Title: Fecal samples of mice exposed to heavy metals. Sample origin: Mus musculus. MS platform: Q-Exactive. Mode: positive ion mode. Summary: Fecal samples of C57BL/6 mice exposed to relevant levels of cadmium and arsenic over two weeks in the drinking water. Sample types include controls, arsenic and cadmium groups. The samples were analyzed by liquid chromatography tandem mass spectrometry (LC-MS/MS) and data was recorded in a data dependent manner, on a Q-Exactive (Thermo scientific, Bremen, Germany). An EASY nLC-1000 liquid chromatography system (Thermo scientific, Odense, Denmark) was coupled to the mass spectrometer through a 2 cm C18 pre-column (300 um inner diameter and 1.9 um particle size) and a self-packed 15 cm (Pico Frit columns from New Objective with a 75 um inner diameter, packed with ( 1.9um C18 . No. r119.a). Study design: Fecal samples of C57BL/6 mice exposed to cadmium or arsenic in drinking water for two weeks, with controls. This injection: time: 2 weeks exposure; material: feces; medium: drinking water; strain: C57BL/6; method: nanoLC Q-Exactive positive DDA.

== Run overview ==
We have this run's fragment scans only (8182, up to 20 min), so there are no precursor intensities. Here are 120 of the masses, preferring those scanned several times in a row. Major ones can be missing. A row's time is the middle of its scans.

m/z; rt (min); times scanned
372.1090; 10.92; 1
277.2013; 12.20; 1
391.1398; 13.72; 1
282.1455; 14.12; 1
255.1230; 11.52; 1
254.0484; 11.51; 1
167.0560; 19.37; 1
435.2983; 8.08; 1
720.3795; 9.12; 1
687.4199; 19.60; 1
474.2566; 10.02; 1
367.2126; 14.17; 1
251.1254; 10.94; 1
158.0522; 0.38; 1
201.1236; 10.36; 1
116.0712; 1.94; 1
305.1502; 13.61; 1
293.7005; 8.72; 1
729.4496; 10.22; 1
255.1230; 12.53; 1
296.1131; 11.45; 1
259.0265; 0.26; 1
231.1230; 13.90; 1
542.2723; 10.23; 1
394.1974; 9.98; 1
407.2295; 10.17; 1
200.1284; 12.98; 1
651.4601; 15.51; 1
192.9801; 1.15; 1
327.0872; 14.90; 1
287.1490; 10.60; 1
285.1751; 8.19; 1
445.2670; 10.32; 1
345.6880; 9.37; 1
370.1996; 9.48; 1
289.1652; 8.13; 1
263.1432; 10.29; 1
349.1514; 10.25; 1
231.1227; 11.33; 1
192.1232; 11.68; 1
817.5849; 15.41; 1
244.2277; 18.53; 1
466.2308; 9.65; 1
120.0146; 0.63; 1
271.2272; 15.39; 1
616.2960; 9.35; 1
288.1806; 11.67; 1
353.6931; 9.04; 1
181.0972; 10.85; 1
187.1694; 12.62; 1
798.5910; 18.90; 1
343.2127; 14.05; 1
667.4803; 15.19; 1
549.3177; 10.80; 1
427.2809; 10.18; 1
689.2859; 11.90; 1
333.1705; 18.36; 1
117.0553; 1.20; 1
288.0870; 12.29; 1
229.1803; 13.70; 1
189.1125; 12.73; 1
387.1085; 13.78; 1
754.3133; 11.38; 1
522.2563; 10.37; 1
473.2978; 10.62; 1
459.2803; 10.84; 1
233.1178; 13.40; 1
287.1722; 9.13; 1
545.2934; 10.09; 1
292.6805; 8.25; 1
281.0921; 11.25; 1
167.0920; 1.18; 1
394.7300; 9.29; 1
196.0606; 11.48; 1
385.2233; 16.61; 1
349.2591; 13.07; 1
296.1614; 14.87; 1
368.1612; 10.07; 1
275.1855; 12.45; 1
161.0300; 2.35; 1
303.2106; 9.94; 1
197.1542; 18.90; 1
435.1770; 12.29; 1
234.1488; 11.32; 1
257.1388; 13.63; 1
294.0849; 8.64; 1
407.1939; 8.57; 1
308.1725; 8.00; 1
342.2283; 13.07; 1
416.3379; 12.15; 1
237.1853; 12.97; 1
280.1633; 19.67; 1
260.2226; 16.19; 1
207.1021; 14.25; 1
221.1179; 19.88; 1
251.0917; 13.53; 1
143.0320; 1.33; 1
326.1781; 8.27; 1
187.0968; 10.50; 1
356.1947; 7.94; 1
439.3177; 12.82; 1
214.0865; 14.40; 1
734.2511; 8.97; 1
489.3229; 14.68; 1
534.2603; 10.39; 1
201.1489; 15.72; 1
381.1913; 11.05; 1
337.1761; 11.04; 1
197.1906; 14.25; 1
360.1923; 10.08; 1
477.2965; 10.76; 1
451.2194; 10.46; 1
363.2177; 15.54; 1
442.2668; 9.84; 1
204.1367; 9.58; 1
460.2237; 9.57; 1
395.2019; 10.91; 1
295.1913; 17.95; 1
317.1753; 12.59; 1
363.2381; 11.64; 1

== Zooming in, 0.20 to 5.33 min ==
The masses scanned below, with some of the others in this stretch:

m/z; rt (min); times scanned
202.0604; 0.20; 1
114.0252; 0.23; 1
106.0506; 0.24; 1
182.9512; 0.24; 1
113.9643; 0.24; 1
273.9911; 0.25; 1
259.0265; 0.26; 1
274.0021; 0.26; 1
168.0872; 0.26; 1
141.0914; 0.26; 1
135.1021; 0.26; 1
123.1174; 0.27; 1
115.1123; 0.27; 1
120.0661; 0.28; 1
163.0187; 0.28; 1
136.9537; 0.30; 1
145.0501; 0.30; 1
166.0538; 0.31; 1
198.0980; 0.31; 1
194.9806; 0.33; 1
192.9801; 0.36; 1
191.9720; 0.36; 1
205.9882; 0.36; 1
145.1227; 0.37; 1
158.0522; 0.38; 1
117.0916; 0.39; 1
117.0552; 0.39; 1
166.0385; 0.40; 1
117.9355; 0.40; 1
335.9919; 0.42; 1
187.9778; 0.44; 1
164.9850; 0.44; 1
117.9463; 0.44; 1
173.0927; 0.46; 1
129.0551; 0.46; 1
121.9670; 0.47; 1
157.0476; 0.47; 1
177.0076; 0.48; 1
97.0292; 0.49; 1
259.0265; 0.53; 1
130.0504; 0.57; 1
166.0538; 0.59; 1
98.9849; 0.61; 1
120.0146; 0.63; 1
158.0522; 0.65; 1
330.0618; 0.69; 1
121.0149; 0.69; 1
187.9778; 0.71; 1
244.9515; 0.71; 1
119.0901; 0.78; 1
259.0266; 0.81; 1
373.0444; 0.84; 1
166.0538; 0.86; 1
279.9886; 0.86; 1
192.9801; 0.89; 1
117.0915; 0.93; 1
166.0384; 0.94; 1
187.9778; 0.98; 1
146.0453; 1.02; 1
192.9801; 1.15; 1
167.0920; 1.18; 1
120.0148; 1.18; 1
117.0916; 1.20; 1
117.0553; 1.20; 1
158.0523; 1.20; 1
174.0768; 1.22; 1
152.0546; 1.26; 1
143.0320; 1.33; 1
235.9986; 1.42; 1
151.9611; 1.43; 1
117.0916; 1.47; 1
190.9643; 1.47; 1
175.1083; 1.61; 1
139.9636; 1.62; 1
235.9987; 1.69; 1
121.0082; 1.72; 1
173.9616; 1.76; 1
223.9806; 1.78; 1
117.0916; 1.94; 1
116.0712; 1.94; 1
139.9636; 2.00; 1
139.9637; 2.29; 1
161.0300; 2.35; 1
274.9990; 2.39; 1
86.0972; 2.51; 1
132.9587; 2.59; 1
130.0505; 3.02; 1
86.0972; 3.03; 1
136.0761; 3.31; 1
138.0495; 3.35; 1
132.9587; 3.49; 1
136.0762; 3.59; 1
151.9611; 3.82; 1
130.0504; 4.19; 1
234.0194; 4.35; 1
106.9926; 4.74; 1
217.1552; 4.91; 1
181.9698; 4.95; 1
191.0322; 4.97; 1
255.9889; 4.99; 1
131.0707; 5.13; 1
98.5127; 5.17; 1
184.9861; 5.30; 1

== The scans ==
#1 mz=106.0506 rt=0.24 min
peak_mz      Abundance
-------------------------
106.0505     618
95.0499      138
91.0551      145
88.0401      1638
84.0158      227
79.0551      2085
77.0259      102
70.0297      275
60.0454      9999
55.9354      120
[M+H]+ of C3H7NO3, probably SERINE, NC(CO)C(=O)O. Likely class: Carboxylic acids and derivatives.
Candidates for C3H7NO3 [M+H]+, with the chance of each: SERINE, NC(CO)C(=O)O: 0.88; other: 0.12
Peaks: 60.0454: C2H6NO+ (CH2O2 lost); 88.0401: C3H6NO2+ (H2O lost); 106.0505: C3H8NO3+ precursor

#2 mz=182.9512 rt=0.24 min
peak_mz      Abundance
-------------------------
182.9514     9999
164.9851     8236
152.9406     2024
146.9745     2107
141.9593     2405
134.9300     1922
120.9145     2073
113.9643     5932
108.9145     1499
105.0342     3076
Reads as iron adduct ion (FeC3H8O3Cl+).

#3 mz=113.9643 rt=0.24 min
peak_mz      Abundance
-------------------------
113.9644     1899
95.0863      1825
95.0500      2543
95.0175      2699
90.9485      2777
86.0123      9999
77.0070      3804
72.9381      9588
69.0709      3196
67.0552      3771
No formula scored well. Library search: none.

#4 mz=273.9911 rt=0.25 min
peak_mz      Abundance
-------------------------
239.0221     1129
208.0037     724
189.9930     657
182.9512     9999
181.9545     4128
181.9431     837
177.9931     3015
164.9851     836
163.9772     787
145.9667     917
Likely inorganic or metal-containing ion.

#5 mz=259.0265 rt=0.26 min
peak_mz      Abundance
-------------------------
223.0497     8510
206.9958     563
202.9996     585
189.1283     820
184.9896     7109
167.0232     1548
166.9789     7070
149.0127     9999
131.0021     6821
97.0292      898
Likely metal adduct ion.

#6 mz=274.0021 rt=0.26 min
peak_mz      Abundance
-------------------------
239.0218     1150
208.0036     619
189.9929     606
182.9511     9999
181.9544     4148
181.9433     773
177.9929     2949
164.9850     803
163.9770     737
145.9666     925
Likely inorganic or metal-containing ion.

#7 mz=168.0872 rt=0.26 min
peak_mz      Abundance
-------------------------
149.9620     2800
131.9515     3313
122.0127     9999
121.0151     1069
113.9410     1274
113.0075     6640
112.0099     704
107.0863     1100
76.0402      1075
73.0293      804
By mass alone: 76.0402 C2H6NO2+. No formula scored well. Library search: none.

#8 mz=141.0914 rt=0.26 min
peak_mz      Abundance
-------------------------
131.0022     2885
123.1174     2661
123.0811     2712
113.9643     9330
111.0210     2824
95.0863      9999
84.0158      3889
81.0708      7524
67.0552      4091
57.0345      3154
Ion C8H13O2+, likely [M+H]+ of C8H12O2; structure open.
Peaks: 57.0345: C3H5O+ (C5H8O lost); 67.0552: C5H7+ (C3H6O2 lost); 81.0708: C6H9+ (C2H4O2 lost); 95.0863: C7H11+ (CH2O2 lost); 123.0811: C8H11O+ (H2O lost)

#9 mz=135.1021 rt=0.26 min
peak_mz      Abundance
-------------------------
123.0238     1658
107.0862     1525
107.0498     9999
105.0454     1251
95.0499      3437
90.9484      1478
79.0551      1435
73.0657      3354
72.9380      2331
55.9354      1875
Ion C6H15O3+, likely [M+H]+ of C6H14O3; structure open. Some main peaks are unassigned, so the spectrum may be mixed.

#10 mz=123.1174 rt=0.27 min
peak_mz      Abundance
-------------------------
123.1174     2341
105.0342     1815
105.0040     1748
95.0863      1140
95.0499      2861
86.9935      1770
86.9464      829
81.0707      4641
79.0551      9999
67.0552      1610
Ion formula C9H15+; adduct and structure open. This scan alone may not settle the call.
Peaks: 67.0552: C5H7+ (C4H8 lost); 79.0551: C6H7+ (C3H8 lost); 81.0707: C6H9+ (C3H6 lost); 95.0863: C7H11+ (C2H4 lost); 123.1174: C9H15+ precursor

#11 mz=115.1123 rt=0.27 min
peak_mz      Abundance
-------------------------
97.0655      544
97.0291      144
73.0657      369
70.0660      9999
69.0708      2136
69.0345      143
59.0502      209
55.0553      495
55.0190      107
Neutral losses: C2H6O to 69.0708. By mass alone: 70.0660 C4H8N+, 69.0708 C5H9+. No formula scored well. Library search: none.

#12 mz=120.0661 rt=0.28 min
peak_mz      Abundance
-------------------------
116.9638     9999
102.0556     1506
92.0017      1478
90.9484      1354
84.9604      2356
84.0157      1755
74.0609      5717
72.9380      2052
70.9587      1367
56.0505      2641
Ion formula C4H10NO3+; adduct and structure open. Some main peaks are unassigned, so the spectrum may be mixed.

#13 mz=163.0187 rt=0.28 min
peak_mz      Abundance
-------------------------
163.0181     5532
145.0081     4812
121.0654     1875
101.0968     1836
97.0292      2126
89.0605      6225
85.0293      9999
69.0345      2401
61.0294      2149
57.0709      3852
Neutral losses: H2O to 145.0081. By mass alone: 85.0293 C4H5O2+, 69.0345 C4H5O+, 61.0294 C2H5O2+. No formula scored well. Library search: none.

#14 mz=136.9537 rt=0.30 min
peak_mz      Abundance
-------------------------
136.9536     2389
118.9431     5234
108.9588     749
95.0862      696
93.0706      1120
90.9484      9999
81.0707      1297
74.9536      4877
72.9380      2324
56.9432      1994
Likely inorganic or metal-containing ion.

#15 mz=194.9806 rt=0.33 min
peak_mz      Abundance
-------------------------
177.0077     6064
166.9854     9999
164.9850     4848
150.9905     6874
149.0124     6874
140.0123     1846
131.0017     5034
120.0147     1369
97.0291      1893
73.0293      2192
Neutral losses: CO to 166.9854, CO2 to 150.9905. No formula scored well. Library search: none.

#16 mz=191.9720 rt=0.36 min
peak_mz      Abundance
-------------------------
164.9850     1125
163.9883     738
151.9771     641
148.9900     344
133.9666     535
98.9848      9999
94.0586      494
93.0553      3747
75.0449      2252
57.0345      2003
Likely inorganic or metal-containing ion.

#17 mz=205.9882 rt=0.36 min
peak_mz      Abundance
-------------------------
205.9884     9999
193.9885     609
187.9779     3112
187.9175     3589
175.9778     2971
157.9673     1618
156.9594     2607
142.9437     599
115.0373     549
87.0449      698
Likely inorganic or metal-containing ion.

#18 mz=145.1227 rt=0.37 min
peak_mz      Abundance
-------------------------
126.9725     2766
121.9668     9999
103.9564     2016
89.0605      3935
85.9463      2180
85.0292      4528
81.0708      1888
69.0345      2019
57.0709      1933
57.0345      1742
Ion C8H17O2+, likely [M+H]+ of C8H16O2; structure open. Some main peaks are unassigned, so the spectrum may be mixed.

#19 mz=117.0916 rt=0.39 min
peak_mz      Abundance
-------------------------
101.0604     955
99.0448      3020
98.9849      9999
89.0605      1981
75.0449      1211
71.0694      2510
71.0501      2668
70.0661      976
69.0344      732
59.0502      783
Ion C6H13O2+, likely [M+H]+ of C6H12O2; structure open. Some main peaks are unassigned, so the spectrum may be mixed.

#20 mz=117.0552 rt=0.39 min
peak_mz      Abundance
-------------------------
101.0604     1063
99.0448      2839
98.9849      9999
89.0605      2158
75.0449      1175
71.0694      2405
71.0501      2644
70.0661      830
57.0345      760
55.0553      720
Ion C5H9O3+, likely [M+H]+ of C5H8O3; structure open. Some main peaks are unassigned, so the spectrum may be mixed.

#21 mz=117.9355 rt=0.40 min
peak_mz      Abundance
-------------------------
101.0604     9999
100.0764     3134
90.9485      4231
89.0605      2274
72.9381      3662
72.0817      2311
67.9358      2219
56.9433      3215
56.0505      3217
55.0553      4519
No formula scored well. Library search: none.

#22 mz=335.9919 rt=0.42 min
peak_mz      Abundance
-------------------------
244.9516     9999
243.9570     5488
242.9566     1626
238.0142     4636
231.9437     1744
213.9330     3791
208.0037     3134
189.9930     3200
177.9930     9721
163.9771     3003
Likely inorganic or metal-containing ion.

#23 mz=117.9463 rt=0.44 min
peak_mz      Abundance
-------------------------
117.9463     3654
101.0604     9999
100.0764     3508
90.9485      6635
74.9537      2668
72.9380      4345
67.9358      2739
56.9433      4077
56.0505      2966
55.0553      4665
No formula scored well. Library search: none.

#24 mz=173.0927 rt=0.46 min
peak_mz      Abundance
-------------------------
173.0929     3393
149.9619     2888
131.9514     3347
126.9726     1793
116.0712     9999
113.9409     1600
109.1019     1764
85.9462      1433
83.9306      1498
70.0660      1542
Tentatively Glycyl-L-proline, NCC(=O)N1CCCC1C(=O)O or a related isomer (C7H12N2O3, [M+H]+).

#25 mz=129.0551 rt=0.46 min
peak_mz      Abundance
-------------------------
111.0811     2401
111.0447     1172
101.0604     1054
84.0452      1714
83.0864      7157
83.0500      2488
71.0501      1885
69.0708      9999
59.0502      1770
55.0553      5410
Ion C6H9O3+, likely [M+H]+ of C6H8O3; structure open.
Peaks: 55.0553: C4H7+ (C2H2O3 lost); 59.0502: C3H7O+ (C3H2O2 lost); 71.0501: C4H7O+ (C2H2O2 lost); 83.0500: C5H7O+ (CH2O2 lost); 101.0604: C5H9O2+ (CO lost); 111.0447: C6H7O2+ (H2O lost)

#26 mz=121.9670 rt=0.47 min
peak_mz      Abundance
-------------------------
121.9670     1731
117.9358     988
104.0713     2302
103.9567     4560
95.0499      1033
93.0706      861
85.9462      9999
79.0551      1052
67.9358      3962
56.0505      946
Reads as chromium adduct ion (CrH6O4+).

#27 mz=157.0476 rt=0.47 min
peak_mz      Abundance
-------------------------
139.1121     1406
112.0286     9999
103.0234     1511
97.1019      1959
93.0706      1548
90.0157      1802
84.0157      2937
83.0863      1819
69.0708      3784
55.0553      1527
By mass alone: 55.0553 C4H7+. No formula scored well. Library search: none.

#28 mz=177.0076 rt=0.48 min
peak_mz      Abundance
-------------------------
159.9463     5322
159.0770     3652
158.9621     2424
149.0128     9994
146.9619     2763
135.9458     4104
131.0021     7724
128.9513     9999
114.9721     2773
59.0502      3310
Likely inorganic or metal-containing ion.

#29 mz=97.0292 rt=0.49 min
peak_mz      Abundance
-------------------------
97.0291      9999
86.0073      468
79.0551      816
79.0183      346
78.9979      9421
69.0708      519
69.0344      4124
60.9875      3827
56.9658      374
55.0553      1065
Ion formula probably C5H5O2+. This spectrum alone may not be enough to confirm it.

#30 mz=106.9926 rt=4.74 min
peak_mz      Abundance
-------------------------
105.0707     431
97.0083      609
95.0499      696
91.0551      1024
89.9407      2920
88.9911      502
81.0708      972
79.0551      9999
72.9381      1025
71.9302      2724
No formula scored well. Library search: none.

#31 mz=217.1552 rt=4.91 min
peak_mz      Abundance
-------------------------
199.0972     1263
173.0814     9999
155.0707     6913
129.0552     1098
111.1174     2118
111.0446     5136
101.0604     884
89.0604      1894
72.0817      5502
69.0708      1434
Ion C10H21N2O3+, likely [M+H]+ of C10H20N2O3; structure open.

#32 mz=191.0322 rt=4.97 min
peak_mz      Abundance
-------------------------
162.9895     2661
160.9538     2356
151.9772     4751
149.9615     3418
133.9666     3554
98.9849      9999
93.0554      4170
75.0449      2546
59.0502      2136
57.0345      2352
Likely inorganic or metal-containing ion.

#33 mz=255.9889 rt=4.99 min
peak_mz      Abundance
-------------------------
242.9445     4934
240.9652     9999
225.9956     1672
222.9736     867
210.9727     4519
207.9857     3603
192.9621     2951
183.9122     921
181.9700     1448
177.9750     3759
Likely inorganic or metal-containing ion.

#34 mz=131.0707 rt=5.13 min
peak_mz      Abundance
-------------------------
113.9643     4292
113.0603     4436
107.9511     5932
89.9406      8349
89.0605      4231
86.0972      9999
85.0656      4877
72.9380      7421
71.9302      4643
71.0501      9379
Neutral losses: H2O to 113.0603, C2H2O to 89.0605, CH2O2 to 85.0656, C2H4O2 to 71.0501. By mass alone: 113.0603 C6H9O2+, 89.0605 C4H9O2+, 85.0656 C5H9O+, 71.0501 C4H7O+. No formula scored well. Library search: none.

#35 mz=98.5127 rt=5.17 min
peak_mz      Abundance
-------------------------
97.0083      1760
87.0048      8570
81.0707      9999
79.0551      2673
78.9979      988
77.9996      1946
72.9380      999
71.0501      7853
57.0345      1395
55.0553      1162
No formula scored well. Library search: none.

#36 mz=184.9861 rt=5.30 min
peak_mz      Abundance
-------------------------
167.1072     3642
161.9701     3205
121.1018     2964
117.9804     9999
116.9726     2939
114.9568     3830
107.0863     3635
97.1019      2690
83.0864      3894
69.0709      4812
No formula scored well. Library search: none.

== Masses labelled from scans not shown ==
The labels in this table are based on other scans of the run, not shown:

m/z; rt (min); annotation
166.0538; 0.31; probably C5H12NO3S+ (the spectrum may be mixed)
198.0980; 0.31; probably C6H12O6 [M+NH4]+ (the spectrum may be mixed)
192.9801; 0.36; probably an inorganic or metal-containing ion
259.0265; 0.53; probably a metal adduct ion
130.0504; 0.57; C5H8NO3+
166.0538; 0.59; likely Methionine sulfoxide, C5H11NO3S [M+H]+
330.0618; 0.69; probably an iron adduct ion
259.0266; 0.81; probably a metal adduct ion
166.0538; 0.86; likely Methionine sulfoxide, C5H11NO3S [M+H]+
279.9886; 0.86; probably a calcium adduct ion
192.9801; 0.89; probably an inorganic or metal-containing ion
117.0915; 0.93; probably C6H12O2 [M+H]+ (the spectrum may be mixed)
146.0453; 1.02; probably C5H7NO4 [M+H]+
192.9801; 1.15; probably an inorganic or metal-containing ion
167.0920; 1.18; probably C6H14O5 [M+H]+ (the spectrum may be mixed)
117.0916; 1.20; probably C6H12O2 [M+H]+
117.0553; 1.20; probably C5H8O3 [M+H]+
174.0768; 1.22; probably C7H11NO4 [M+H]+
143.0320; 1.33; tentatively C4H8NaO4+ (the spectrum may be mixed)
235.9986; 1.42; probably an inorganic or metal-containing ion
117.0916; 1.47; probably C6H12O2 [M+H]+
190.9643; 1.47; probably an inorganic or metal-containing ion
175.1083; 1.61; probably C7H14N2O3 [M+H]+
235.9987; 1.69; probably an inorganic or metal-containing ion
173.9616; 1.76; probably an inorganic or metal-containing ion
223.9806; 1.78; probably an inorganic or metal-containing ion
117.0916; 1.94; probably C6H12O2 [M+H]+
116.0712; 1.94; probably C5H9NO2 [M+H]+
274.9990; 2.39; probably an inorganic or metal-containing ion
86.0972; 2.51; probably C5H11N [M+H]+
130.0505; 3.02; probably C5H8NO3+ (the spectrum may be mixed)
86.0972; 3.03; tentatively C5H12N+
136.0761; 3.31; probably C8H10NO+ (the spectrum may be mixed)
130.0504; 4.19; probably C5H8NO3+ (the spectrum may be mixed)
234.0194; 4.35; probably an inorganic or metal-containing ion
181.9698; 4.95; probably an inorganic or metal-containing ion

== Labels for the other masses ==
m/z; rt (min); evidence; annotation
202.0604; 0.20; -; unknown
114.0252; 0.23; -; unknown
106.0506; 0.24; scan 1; likely SERINE, C3H7NO3 [M+H]+
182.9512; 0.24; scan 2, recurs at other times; probably an iron adduct ion (perhaps background, or a peak's tail)
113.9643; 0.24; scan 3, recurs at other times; unknown (perhaps background, or a peak's tail)
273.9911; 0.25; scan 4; probably an inorganic or metal-containing ion
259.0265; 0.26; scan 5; probably a metal adduct ion
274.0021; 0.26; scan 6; probably an inorganic or metal-containing ion
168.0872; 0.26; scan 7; unknown
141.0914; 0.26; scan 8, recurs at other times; probably C8H12O2 [M+H]+ (perhaps background, or a peak's tail)
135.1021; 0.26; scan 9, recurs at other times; probably C6H14O3 [M+H]+ (the spectrum may be mixed) (perhaps background, or a peak's tail)
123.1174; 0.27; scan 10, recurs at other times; probably C9H15+ (perhaps background, or a peak's tail)
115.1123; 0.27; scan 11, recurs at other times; unknown (perhaps background, or a peak's tail)
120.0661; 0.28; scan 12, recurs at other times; probably C4H10NO3+ (the spectrum may be mixed) (perhaps background, or a peak's tail)
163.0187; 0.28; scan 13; unknown
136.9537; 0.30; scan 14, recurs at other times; probably an inorganic or metal-containing ion (perhaps background, or a peak's tail)
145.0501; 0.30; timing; probably [M+H-2H2O]+ of the molecule that gives 198.0980 (C6H12O6)
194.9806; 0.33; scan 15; unknown
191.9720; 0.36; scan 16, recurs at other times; probably an inorganic or metal-containing ion (perhaps background, or a peak's tail)
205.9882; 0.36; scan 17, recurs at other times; probably an inorganic or metal-containing ion (perhaps background, or a peak's tail)
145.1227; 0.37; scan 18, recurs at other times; probably C8H16O2 [M+H]+ (the spectrum may be mixed) (perhaps background, or a peak's tail)
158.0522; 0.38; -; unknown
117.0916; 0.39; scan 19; probably C6H12O2 [M+H]+ (the spectrum may be mixed)
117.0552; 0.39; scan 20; probably C5H8O3 [M+H]+ (the spectrum may be mixed)
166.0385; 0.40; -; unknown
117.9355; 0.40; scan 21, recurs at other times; unknown (perhaps background, or a peak's tail)
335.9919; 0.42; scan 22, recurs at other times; probably an inorganic or metal-containing ion (perhaps background, or a peak's tail)
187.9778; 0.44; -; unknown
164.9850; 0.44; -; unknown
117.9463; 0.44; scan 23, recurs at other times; unknown (perhaps background, or a peak's tail)
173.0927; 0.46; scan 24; tentatively Glycyl-L-proline or an isomer, C7H12N2O3 [M+H]+
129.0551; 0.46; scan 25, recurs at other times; probably C6H8O3 [M+H]+ (perhaps background, or a peak's tail)
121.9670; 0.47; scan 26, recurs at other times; probably a chromium adduct ion (perhaps background, or a peak's tail)
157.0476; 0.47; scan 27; unknown
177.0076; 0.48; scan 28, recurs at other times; probably an inorganic or metal-containing ion (perhaps background, or a peak's tail)
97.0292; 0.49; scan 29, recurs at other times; tentatively C5H5O2+ (perhaps background, or a peak's tail)
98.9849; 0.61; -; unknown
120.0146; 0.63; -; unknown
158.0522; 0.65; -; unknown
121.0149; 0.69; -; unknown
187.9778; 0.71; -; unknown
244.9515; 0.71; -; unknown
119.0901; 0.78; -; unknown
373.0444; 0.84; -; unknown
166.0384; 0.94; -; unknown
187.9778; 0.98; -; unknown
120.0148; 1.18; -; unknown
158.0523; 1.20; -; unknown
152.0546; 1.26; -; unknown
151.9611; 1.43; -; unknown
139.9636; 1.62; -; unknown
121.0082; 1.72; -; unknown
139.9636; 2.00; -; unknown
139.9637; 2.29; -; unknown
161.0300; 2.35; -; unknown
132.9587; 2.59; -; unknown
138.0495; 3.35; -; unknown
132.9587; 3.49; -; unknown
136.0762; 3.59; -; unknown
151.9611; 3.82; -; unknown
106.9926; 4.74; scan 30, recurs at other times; unknown (perhaps background, or a peak's tail)
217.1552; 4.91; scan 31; probably C10H20N2O3 [M+H]+
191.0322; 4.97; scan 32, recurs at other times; probably an inorganic or metal-containing ion (perhaps background, or a peak's tail)
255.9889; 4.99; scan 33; probably an inorganic or metal-containing ion
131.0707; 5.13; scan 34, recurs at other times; unknown (perhaps background, or a peak's tail)
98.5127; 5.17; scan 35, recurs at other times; unknown (perhaps background, or a peak's tail)
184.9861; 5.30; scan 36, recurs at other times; unknown (perhaps background, or a peak's tail)

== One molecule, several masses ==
- At 0.31 min, 2 masses probably come from one molecule, C6H12O6: 198.0980 [M+NH4]+ and 145.0501 [M+H-2H2O]+.